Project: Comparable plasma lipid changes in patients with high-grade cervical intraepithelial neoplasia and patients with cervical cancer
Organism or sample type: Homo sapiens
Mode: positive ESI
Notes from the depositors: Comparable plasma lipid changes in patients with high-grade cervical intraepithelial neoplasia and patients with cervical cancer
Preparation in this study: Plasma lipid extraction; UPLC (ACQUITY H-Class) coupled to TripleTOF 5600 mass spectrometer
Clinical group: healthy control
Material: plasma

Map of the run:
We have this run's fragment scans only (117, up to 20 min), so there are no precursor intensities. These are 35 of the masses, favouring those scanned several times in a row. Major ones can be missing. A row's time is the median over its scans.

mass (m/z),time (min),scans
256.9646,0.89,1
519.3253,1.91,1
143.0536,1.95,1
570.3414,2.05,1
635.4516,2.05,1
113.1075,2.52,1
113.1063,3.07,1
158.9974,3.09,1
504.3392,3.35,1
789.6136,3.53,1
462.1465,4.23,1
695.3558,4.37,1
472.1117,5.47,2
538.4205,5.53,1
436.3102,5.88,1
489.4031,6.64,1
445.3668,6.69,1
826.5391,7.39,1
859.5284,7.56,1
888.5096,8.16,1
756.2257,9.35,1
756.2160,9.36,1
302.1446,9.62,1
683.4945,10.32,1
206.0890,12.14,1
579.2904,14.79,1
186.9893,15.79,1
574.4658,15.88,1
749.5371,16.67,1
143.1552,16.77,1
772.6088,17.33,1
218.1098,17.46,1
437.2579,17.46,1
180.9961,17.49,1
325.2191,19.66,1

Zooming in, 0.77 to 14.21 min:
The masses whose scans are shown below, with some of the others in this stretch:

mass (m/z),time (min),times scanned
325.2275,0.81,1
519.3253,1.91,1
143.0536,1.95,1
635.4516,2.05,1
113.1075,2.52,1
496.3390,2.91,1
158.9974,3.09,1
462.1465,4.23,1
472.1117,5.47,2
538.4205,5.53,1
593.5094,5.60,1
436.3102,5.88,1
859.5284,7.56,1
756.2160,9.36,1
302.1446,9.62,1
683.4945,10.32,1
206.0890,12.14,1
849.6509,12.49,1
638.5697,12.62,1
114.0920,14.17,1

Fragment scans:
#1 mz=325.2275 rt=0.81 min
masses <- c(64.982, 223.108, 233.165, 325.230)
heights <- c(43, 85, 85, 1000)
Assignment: Best ion formula, uncertain: C21H29N2O+.

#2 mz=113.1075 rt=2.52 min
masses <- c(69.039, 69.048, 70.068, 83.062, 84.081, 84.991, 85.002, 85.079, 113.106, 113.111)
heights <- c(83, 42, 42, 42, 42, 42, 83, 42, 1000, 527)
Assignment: Likely formula C6H12N2 ([M+H]+, ion C6H13N2+).

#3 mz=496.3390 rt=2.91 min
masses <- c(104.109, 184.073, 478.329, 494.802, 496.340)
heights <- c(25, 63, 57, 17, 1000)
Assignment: Best ion formula, uncertain: C24H51NO7P+.

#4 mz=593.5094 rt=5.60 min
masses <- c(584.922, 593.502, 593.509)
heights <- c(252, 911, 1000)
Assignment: Likely inorganic or metal-containing ion. This scan alone may not settle the call.

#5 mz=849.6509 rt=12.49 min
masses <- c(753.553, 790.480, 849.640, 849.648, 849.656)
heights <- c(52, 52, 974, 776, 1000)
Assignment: Best ion formula, uncertain: C47H91N2NaO7P+. Another ion of the same compound would help confirm this.

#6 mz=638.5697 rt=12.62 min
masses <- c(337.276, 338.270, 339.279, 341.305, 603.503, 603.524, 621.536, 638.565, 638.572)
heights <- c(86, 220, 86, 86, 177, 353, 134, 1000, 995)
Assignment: Best ion formula, uncertain: C39H76NO5+.

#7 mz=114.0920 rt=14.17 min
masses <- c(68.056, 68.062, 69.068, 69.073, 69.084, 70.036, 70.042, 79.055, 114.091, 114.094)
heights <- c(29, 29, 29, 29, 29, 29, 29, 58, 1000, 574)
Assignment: Best ion formula, uncertain: C6H12NO+.

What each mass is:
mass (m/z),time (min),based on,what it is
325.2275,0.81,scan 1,tentatively C21H29N2O+
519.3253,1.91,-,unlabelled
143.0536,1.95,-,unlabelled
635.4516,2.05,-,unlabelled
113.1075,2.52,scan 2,probably C6H12N2 [M+H]+
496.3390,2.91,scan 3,tentatively C24H51NO7P+
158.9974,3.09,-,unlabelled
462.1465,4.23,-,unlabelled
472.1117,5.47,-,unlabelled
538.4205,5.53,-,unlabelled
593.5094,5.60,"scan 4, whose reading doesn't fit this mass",unlabelled
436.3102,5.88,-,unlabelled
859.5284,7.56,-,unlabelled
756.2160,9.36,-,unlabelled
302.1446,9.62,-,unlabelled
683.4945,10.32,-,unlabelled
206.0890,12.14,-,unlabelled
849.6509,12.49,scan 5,tentatively C47H91N2NaO7P+
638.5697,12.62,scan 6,tentatively C39H76NO5+
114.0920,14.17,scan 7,tentatively C6H12NO+